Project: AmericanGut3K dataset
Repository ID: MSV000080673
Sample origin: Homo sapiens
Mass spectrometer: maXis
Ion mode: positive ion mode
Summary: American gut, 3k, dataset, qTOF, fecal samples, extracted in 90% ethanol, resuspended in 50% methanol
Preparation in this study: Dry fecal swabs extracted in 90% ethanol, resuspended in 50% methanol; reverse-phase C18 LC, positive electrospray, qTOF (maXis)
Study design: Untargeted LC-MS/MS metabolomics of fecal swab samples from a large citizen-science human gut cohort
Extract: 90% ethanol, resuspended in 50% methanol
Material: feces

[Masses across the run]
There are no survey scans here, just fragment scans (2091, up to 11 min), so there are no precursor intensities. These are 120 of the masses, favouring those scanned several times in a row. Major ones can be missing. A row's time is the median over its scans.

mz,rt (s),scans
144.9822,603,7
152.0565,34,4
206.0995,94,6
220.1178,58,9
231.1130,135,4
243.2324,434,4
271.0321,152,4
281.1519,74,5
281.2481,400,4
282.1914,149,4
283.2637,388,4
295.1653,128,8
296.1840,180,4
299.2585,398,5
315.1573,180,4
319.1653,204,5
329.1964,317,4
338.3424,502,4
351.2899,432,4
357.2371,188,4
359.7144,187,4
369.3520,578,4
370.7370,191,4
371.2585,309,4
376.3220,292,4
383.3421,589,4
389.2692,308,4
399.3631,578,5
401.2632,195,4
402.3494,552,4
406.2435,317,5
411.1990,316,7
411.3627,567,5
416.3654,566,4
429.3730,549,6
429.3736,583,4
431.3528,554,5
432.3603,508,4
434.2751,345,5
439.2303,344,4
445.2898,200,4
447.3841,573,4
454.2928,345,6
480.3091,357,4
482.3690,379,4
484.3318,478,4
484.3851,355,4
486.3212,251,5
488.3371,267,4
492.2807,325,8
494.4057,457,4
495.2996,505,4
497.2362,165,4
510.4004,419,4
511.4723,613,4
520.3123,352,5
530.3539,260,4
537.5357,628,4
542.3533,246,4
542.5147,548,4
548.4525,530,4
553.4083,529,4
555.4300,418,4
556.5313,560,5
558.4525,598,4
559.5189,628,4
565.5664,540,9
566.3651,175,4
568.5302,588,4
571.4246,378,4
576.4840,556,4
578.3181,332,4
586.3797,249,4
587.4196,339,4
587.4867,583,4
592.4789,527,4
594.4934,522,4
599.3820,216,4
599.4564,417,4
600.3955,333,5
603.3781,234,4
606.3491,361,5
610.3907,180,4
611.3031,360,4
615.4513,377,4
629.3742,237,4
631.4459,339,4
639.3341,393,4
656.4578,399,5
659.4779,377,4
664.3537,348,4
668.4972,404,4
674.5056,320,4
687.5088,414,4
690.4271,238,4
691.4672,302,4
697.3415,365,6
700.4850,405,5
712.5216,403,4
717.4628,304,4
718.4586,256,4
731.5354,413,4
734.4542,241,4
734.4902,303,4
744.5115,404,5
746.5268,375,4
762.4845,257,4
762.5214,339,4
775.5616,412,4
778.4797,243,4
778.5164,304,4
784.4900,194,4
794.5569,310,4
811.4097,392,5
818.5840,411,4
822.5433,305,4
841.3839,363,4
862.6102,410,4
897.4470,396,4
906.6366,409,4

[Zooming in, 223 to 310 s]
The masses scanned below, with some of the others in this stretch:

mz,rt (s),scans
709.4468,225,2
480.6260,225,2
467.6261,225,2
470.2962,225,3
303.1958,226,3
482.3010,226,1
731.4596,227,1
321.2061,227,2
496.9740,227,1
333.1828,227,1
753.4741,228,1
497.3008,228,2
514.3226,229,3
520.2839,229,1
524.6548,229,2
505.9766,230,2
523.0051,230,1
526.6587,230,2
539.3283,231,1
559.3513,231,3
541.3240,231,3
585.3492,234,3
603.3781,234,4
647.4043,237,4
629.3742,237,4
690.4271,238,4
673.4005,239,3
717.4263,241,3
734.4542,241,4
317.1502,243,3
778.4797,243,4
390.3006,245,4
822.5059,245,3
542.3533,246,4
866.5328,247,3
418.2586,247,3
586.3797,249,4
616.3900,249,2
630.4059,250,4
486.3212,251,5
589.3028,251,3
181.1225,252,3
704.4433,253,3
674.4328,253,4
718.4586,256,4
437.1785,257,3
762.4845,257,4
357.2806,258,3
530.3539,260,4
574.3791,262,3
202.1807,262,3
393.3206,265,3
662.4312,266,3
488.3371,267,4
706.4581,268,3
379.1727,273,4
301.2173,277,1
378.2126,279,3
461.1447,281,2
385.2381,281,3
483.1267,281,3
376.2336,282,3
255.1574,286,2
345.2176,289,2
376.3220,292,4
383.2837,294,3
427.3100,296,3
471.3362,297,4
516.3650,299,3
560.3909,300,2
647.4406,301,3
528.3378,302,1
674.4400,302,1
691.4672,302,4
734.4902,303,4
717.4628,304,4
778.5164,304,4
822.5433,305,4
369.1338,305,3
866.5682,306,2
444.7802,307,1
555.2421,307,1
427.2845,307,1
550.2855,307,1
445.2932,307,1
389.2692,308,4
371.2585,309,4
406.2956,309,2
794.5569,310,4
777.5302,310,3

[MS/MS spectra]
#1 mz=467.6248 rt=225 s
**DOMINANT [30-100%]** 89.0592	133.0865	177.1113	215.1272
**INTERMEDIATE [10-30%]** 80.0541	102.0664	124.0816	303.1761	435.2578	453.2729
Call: Fragments with one fitting formula: 89.0592 C4H9O2+. Possible markers: 89.0592 (polyethylene glycol unit).

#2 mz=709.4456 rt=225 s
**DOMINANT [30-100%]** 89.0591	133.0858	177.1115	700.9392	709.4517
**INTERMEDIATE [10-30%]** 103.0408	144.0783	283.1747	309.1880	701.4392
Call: Tentative composition C34H65N2O13+. Another ion of the same compound would help confirm this. Confidence 0.68.
Peak formulas, by exact mass: 709.4517 C34H65N2O13+ (precursor) | 283.1747 C12H27O7+ | 177.1115 C8H17O4+ | 103.0408 C7H5N+• | 89.0591 C4H9O2+

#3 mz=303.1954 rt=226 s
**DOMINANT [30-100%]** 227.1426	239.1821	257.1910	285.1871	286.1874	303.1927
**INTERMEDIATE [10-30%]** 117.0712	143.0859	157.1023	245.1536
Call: The ion is C19H27O3+. This scan alone may not settle the call.

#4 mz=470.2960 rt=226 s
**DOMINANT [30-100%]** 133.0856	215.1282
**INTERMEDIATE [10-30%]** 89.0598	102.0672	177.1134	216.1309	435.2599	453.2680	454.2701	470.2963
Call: C21H44NO10+; most likely C21H40O10 as [M+NH4]+. No structure assigned. Confidence 0.88.
Candidates for C21H40O10 [M+NH4]+, with the chance of each: 0.17 O=C(O)CCCCCCCC(=O)OCCOCCOCCOCCOCCOCCO (in silico) | 0.83 none of these
Peak formulas, by exact mass: 470.2963 C21H44NO10+ (precursor) | 453.2680 C21H41O10+ | 435.2599 C21H39O9+ | 215.1282 C11H19O4+ | 177.1134 C11H15NO+• | 89.0598 C4H9O2+

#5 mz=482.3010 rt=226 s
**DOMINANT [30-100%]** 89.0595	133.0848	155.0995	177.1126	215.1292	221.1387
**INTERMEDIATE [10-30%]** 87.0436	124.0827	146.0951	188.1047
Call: Fragments with one fitting formula: 89.0595 C4H9O2+, 87.0436 C4H7O2+. Possible markers: 89.0595 (polyethylene glycol unit).

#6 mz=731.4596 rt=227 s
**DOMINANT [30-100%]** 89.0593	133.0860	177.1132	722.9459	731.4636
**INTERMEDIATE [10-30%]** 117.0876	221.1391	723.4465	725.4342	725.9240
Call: Fragments with one fitting formula: 89.0593 C4H9O2+. Possible markers: 89.0593 (polyethylene glycol unit).

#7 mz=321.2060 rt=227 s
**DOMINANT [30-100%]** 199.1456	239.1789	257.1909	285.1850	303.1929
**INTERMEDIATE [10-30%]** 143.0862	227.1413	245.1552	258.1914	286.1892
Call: The ion is C19H29O4+. Confidence 1.00.
Peak formulas, by exact mass: 303.1929 C19H27O3+ | 285.1850 C19H25O2+ | 257.1909 C18H25O+ | 239.1789 C18H23+ | 227.1413 C16H19O+ | 143.0862 C11H11+

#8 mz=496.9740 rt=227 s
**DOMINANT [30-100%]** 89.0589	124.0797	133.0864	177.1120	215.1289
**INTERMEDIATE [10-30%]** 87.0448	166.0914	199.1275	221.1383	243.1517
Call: Fragments with one fitting formula: 89.0589 C4H9O2+, 87.0448 C4H7O2+. Possible markers: 89.0589 (polyethylene glycol unit).

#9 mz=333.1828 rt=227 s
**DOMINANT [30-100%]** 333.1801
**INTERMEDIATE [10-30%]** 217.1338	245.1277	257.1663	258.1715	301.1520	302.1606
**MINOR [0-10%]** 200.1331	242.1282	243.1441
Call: Tentative composition C18H25N2O4+. This scan alone may not settle the call.

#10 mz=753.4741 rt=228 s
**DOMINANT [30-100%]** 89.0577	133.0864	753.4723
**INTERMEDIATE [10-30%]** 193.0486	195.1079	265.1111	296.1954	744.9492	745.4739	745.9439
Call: Tentative composition C36H69N2O14+. Another ion of the same compound would help confirm this.

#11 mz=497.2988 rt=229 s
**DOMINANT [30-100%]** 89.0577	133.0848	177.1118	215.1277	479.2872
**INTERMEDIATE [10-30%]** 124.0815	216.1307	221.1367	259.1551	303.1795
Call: Tentative composition C23H45O11+. This scan alone may not settle the call. Confidence 0.71.
Candidates for C23H44O11 [M+H]+, with the chance of each: 0.23 C#CCOCCOCCOCCOCCOCCOCCOCCOCCOCCOCCO | 0.77 none of these
Peak formulas, by exact mass: 479.2872 C23H43O10+ | 303.1795 C15H27O6+ | 259.1551 C13H23O5+ | 221.1367 C10H21O5+ | 215.1277 C11H19O4+ | 177.1118 C8H17O4+

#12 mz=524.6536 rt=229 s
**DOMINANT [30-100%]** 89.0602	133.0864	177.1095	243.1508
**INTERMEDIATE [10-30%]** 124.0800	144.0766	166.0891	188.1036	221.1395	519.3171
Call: Fragments with one fitting formula: 89.0602 C4H9O2+. Possible markers: 89.0602 (polyethylene glycol unit).

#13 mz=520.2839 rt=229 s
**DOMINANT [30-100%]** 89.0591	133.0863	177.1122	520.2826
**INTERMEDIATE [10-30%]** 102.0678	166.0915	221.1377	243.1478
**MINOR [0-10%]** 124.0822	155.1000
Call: Tentative composition C25H43O11+. The selected precursor is its M+1 isotope peak. Confidence 0.66.

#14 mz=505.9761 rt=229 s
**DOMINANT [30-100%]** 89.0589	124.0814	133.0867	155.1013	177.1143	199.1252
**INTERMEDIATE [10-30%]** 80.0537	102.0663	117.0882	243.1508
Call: Fragments with one fitting formula: 89.0589 C4H9O2+. Possible markers: 89.0589 (polyethylene glycol unit).

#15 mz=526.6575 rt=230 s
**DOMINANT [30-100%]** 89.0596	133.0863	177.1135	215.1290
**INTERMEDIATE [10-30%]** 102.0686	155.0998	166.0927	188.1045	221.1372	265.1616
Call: Fragments with one fitting formula: 89.0596 C4H9O2+. Possible markers: 89.0596 (polyethylene glycol unit).

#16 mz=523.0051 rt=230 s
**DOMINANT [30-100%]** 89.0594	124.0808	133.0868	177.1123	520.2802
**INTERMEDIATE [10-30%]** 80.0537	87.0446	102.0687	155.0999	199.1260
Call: Fragments with one fitting formula: 89.0594 C4H9O2+, 87.0446 C4H7O2+. Possible markers: 89.0594 (polyethylene glycol unit).

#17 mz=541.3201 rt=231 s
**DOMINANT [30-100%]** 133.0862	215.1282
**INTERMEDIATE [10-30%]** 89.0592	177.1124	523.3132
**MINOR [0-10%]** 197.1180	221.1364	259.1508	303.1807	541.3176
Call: Tentative composition C25H49O12+. Confidence 0.71.
Candidates for C25H48O12 [M+H]+, with the chance of each: 0.17 O=C(O)CCCCCCCC(=O)OCCOCCOCCOCCOCCOCCOCCOCCO (in silico) | 0.83 none of these
Peak formulas, by exact mass: 541.3176 C25H49O12+ (precursor) | 523.3132 C25H47O11+ | 303.1807 C15H27O6+ | 215.1282 C11H19O4+ | 197.1180 C11H17O3+ | 177.1124 C8H17O4+ | 89.0592 C4H9O2+

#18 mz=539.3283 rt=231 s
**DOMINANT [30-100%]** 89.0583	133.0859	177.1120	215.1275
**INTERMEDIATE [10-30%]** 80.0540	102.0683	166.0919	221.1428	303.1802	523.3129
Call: Unassigned.

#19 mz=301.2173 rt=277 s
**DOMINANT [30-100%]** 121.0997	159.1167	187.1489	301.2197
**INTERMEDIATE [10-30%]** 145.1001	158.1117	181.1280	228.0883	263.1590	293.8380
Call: Fragments with one fitting formula: 159.1167 C12H15+.

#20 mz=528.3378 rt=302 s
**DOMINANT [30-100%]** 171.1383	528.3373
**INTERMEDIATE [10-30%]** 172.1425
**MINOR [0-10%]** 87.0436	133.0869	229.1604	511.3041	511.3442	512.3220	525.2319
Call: Tentative composition C24H50NO11+. This scan alone may not settle the call. Confidence 0.79.
Peak formulas, by exact mass: 528.3373 C24H50NO11+ (precursor) | 171.1383 C10H19O2+

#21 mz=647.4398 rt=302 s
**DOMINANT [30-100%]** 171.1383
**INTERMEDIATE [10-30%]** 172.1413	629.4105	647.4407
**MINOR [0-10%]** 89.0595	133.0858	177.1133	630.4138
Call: Candidate ion formulas, none certain: C35H59N4O7+, score 0.18. Fragments with one fitting formula: 171.1383 C10H19O2+, 89.0595 C4H9O2+.

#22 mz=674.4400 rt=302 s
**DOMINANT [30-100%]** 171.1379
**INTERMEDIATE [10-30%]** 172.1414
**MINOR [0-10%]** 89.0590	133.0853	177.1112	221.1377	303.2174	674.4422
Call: Candidate ion formulas, none certain: C42H60NO6+, score 0.12. Fragments with one fitting formula: 89.0590 C4H9O2+.

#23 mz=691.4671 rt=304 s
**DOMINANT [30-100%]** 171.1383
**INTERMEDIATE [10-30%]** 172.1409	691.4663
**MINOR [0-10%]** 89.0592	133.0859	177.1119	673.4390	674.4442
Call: [M+NH4]+ of C32H64O14; best candidate, uncertain: CCCCCCCC(=O)OCCOCCOCCOCCOCCOCCOCCOCCOCCOCCOCCOCCO. The selected precursor is its M+1 isotope peak. Confidence 0.54.

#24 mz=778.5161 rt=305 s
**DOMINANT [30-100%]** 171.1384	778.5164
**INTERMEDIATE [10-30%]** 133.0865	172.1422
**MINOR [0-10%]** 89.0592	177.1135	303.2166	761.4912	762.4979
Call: [M+NH4]+ of C36H72O16, probably CCCCCCCC(=O)OCCOCCOCCOCCOCCOCCOCCOCCOCCOCCOCCOCCOCCOCCO. Confidence 0.72. Class: Fatty Acyls.
Candidates for C36H72O16 [M+NH4]+, with the chance of each: 0.72 CCCCCCCC(=O)OCCOCCOCCOCCOCCOCCOCCOCCOCCOCCOCCOCCOCCOCCO | 0.04 CCCCC(CC)C(=O)OCCOCCOCCOCCOCCOCCOCCOCCOCCOCCOCCOCCOCCOCCO | 0.24 none of these
Peak formulas, by exact mass: 778.5164 C36H76NO16+ (precursor) | 761.4912 C36H73O16+ | 171.1384 C10H19O2+ (piece *CCOC(=O)CCCCCCC) | 89.0592 C4H9O2+ (piece *CCOCCO)

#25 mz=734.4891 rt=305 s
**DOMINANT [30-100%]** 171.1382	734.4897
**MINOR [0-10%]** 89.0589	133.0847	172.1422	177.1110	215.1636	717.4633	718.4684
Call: [M+NH4]+ of C34H68O15, probably CCCCCCCC(=O)OCCOCCOCCOCCOCCOCCOCCOCCOCCOCCOCCOCCOCCO. Confidence 0.74. Class: Fatty Acyls.
Candidates for C34H68O15 [M+NH4]+, with the chance of each: 0.74 CCCCCCCC(=O)OCCOCCOCCOCCOCCOCCOCCOCCOCCOCCOCCOCCOCCO | 0.04 CCCCC(CC)C(=O)OCCOCCOCCOCCOCCOCCOCCOCCOCCOCCOCCOCCOCCO | 0.22 none of these
Peak formulas, by exact mass: 734.4897 C34H72NO15+ (precursor) | 717.4633 C34H69O15+ | 171.1382 C10H19O2+ (piece *CCOC(=O)CCCCCCC) | 89.0589 C4H9O2+ (piece *CCOCCO)

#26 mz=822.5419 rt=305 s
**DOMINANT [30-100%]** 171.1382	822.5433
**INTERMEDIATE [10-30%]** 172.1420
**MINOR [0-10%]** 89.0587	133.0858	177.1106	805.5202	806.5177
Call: [M+NH4]+ of C38H76O17, probably CCCCCCCC(=O)OCCOCCOCCOCCOCCOCCOCCOCCOCCOCCOCCOCCOCCOCCOCCO. Confidence 0.73.
Candidates for C38H76O17 [M+NH4]+, with the chance of each: 0.73 CCCCCCCC(=O)OCCOCCOCCOCCOCCOCCOCCOCCOCCOCCOCCOCCOCCOCCOCCO | 0.04 CCCCC(CC)C(=O)OCCOCCOCCOCCOCCOCCOCCOCCOCCOCCOCCOCCOCCOCCOCCO | 0.23 none of these
Peak formulas, by exact mass: 822.5433 C38H80NO17+ (precursor) | 171.1382 C10H19O2+ (piece *CCOC(=O)CCCCCCC) | 89.0587 C4H9O2+ (piece *CCOCCO)

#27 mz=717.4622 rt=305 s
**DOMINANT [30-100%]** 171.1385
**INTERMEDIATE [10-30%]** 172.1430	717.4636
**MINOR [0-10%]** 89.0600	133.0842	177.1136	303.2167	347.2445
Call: Appears at about the same time as scan 25, and together they fit one molecule, C34H68O15, as [M+NH4]+ there and [M+H]+ here. [M+H]+ of C34H68O15, probably CCCCCCCC(=O)OCCOCCOCCOCCOCCOCCOCCOCCOCCOCCOCCOCCOCCO. Confidence 0.75. Class: Fatty Acyls.
Candidates for C34H68O15 [M+H]+, with the chance of each: 0.75 CCCCCCCC(=O)OCCOCCOCCOCCOCCOCCOCCOCCOCCOCCOCCOCCOCCO | 0.25 none of these
Peak formulas, by exact mass: 717.4636 C34H69O15+ (precursor) | 171.1385 C10H19O2+ (piece *CCOC(=O)CCCCCCC) | 89.0600 C4H9O2+ (piece *CCOCCO)

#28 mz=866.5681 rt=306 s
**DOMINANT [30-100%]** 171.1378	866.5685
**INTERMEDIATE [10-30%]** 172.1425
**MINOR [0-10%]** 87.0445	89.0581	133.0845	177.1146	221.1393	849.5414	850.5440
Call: [M+NH4]+ of C40H80O18; best candidate, uncertain: CCCCCCCC(=O)OCCOCCOCCOCCOCCOCCOCCOCCOCCOCCOCCOCCOCCOCCOCCOCCO. Confidence 0.70.
Candidates for C40H80O18 [M+NH4]+, with the chance of each: 0.70 CCCCCCCC(=O)OCCOCCOCCOCCOCCOCCOCCOCCOCCOCCOCCOCCOCCOCCOCCOCCO | 0.30 none of these
Peak formulas, by exact mass: 866.5685 C40H84NO18+ (precursor) | 849.5414 C40H81O18+ | 171.1378 C10H19O2+

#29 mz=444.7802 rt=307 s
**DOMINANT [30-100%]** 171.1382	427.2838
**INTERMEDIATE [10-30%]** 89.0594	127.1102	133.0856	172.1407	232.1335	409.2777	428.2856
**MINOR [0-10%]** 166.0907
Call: Fragments with one fitting formula: 171.1382 C10H19O2+, 89.0594 C4H9O2+.

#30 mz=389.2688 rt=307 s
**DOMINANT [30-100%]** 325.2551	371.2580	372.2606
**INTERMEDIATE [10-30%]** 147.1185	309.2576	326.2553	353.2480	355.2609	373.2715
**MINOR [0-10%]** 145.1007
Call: The ion is C24H37O4+.

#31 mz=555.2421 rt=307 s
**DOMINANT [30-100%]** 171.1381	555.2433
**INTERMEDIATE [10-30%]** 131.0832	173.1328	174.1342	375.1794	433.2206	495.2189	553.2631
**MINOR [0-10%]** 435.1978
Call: Tentative composition C25H40NaO12+. Another ion of the same compound would help confirm this. Confidence 0.68.
Peak formulas, by exact mass: 555.2433 C25H40NaO12+ (precursor) | 495.2189 C23H36NaO10+ | 375.1794 C19H28NaO6+ | 173.1328 C13H17+ | 171.1381 C10H19O2+

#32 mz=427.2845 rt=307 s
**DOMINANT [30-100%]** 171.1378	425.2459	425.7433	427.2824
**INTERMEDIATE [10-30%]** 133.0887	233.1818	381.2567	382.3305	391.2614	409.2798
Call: The ion is C27H39O4+. This scan alone may not settle the call.

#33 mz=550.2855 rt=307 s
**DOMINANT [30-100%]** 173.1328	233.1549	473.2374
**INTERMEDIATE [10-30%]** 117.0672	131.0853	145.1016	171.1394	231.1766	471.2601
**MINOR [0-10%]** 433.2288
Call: Tentative composition C25H44NO12+. This scan alone may not settle the call. Confidence 0.90.
Peak formulas, by exact mass: 473.2374 C23H37O10+ | 471.2601 C24H39O9+ | 433.2288 C17H37O12+ | 173.1328 C13H17+ | 145.1016 C11H13+ | 131.0853 C10H11+

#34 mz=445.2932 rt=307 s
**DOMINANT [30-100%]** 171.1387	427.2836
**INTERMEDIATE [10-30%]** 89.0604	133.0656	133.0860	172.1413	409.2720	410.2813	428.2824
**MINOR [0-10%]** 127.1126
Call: Tentative composition C27H41O5+. Confidence 0.59.
Peak formulas, by exact mass: 427.2836 C27H39O4+ | 410.2813 C27H38O3+• | 409.2720 C27H37O3+ | 171.1387 C10H19O2+ | 133.0656 C9H9O+

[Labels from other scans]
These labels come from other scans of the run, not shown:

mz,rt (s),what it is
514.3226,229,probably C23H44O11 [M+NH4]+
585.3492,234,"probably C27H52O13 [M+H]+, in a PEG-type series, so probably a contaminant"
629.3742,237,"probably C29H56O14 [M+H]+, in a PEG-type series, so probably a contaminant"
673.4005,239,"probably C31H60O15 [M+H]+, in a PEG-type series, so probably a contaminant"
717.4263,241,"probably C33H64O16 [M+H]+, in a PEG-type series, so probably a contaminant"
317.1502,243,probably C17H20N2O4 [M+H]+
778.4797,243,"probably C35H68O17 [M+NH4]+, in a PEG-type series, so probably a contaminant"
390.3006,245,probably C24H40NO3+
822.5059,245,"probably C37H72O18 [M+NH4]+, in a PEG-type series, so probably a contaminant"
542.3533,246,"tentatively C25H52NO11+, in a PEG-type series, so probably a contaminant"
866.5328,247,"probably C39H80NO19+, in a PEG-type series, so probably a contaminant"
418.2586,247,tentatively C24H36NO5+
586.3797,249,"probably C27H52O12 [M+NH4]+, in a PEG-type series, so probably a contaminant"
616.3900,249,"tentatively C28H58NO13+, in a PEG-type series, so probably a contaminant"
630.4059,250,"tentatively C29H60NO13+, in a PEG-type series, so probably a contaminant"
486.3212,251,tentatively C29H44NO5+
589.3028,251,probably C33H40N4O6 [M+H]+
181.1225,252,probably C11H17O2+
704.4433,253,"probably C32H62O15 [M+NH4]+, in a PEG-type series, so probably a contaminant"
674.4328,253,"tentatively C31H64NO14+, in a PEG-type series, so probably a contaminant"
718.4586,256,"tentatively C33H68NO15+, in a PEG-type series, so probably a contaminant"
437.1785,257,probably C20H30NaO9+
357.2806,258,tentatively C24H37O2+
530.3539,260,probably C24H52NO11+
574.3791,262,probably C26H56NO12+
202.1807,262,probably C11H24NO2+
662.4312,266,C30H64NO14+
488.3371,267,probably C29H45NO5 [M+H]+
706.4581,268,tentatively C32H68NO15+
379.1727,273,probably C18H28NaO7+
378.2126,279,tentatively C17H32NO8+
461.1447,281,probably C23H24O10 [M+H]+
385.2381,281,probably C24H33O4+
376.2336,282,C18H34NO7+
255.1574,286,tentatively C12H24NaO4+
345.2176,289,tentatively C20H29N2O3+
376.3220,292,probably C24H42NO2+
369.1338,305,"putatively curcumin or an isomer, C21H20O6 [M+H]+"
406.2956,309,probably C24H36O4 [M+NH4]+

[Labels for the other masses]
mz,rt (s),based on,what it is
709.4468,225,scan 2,tentatively C34H65N2O13+
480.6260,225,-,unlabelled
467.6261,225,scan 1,unlabelled
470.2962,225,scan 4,probably C21H40O10 [M+NH4]+
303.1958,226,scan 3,probably C19H27O3+
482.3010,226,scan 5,unlabelled
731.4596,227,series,"likely an ethoxylated polymer, one of a series 44.026 Da apart in neutral mass"
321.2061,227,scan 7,C19H29O4+
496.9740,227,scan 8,unlabelled
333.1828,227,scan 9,tentatively C18H25N2O4+
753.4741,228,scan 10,tentatively C36H69N2O14+
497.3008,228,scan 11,"tentatively C23H45O11+, in a PEG-type series, so probably a contaminant"
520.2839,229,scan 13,perhaps an isotope peak of C25H43O11+
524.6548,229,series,"likely an ethoxylated polymer, one of a series 44.026 Da apart in neutral mass"
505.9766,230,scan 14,unlabelled
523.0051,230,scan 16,unlabelled
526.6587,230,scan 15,unlabelled
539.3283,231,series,"likely an ethoxylated polymer, one of a series 44.026 Da apart in neutral mass"
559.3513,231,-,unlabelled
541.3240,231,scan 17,"tentatively C25H49O12+, in a PEG-type series, so probably a contaminant"
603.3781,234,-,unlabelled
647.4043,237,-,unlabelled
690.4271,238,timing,"probably [M+NH4]+ of the molecule that gives 673.4005 (C31H60O15), in a PEG-type series, so probably a contaminant"
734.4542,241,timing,"probably [M+NH4]+ of the molecule that gives 717.4263 (C33H64O16), in a PEG-type series, so probably a contaminant"
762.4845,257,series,"likely an ethoxylated polymer, one of a series 44.026 Da apart in neutral mass"
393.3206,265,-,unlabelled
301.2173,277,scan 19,unlabelled
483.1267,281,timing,probably [M+Na]+ of the molecule that gives 461.1447 (C23H24O10)
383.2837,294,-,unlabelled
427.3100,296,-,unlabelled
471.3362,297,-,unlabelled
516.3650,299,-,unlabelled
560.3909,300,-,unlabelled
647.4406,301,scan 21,unlabelled
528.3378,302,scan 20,tentatively C24H50NO11+
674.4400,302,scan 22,unlabelled
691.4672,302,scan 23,perhaps an isotope peak of C32H68NO14+
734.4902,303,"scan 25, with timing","probably [M+NH4]+ of the molecule that gives 717.4628 (C34H68O15), usually a lab contaminant"
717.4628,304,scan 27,"likely CCCCCCCC(=O)OCCOCCOCCOCCOCCOCCOCCOCCOCCOCCOCCOCCOCCO, C34H68O15 [M+H]+, usually a lab contaminant"
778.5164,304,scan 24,"likely CCCCCCCC(=O)OCCOCCOCCOCCOCCOCCOCCOCCOCCOCCOCCOCCOCCOCCO, C36H72O16 [M+NH4]+, usually a lab contaminant"
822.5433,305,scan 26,"likely CCCCCCCC(=O)OCCOCCOCCOCCOCCOCCOCCOCCOCCOCCOCCOCCOCCOCCOCCO, C38H76O17 [M+NH4]+, usually a lab contaminant"
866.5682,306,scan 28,"tentatively CCCCCCCC(=O)OCCOCCOCCOCCOCCOCCOCCOCCOCCOCCOCCOCCOCCOCCOCCOCCO, C40H80O18 [M+NH4]+, usually a lab contaminant"
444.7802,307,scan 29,unlabelled
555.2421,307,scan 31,tentatively C25H40NaO12+
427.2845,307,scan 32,probably C27H39O4+
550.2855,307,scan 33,tentatively C25H44NO12+
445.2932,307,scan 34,tentatively C27H41O5+
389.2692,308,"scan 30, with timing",probably [M+H]+ of the molecule that gives 406.2956 (C24H36O4)
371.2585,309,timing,probably [M+H-H2O]+ of the molecule that gives 406.2956 (C24H36O4)
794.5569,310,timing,probably [2M+NH4]+ of the molecule that gives 406.2956 (C24H36O4)
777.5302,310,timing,probably [2M+H]+ of the molecule that gives 406.2956 (C24H36O4)

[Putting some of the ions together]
- At 239 s, 2 masses probably come from one molecule, C31H60O15, in a PEG-type series, so probably a contaminant: 673.4005 [M+H]+ and 690.4271 [M+NH4]+.
- At 241 s, 2 masses probably come from one molecule, C33H64O16, in a PEG-type series, so probably a contaminant: 717.4263 [M+H]+ and 734.4542 [M+NH4]+.
- At 281 s, 2 masses probably come from one molecule, C23H24O10: 461.1447 [M+H]+ and 483.1267 [M+Na]+.
- At 304 s, 2 masses probably come from one molecule, likely CCCCCCCC(=O)OCCOCCOCCOCCOCCOCCOCCOCCOCCOCCOCCOCCOCCO (C34H68O15), usually a lab contaminant: 717.4628 [M+H]+ and 734.4902 [M+NH4]+.
- At 309 s, 5 masses probably come from one molecule, C24H36O4: 406.2956 [M+NH4]+, 389.2692 [M+H]+, 371.2585 [M+H-H2O]+, 777.5302 [2M+H]+ and 794.5569 [2M+NH4]+.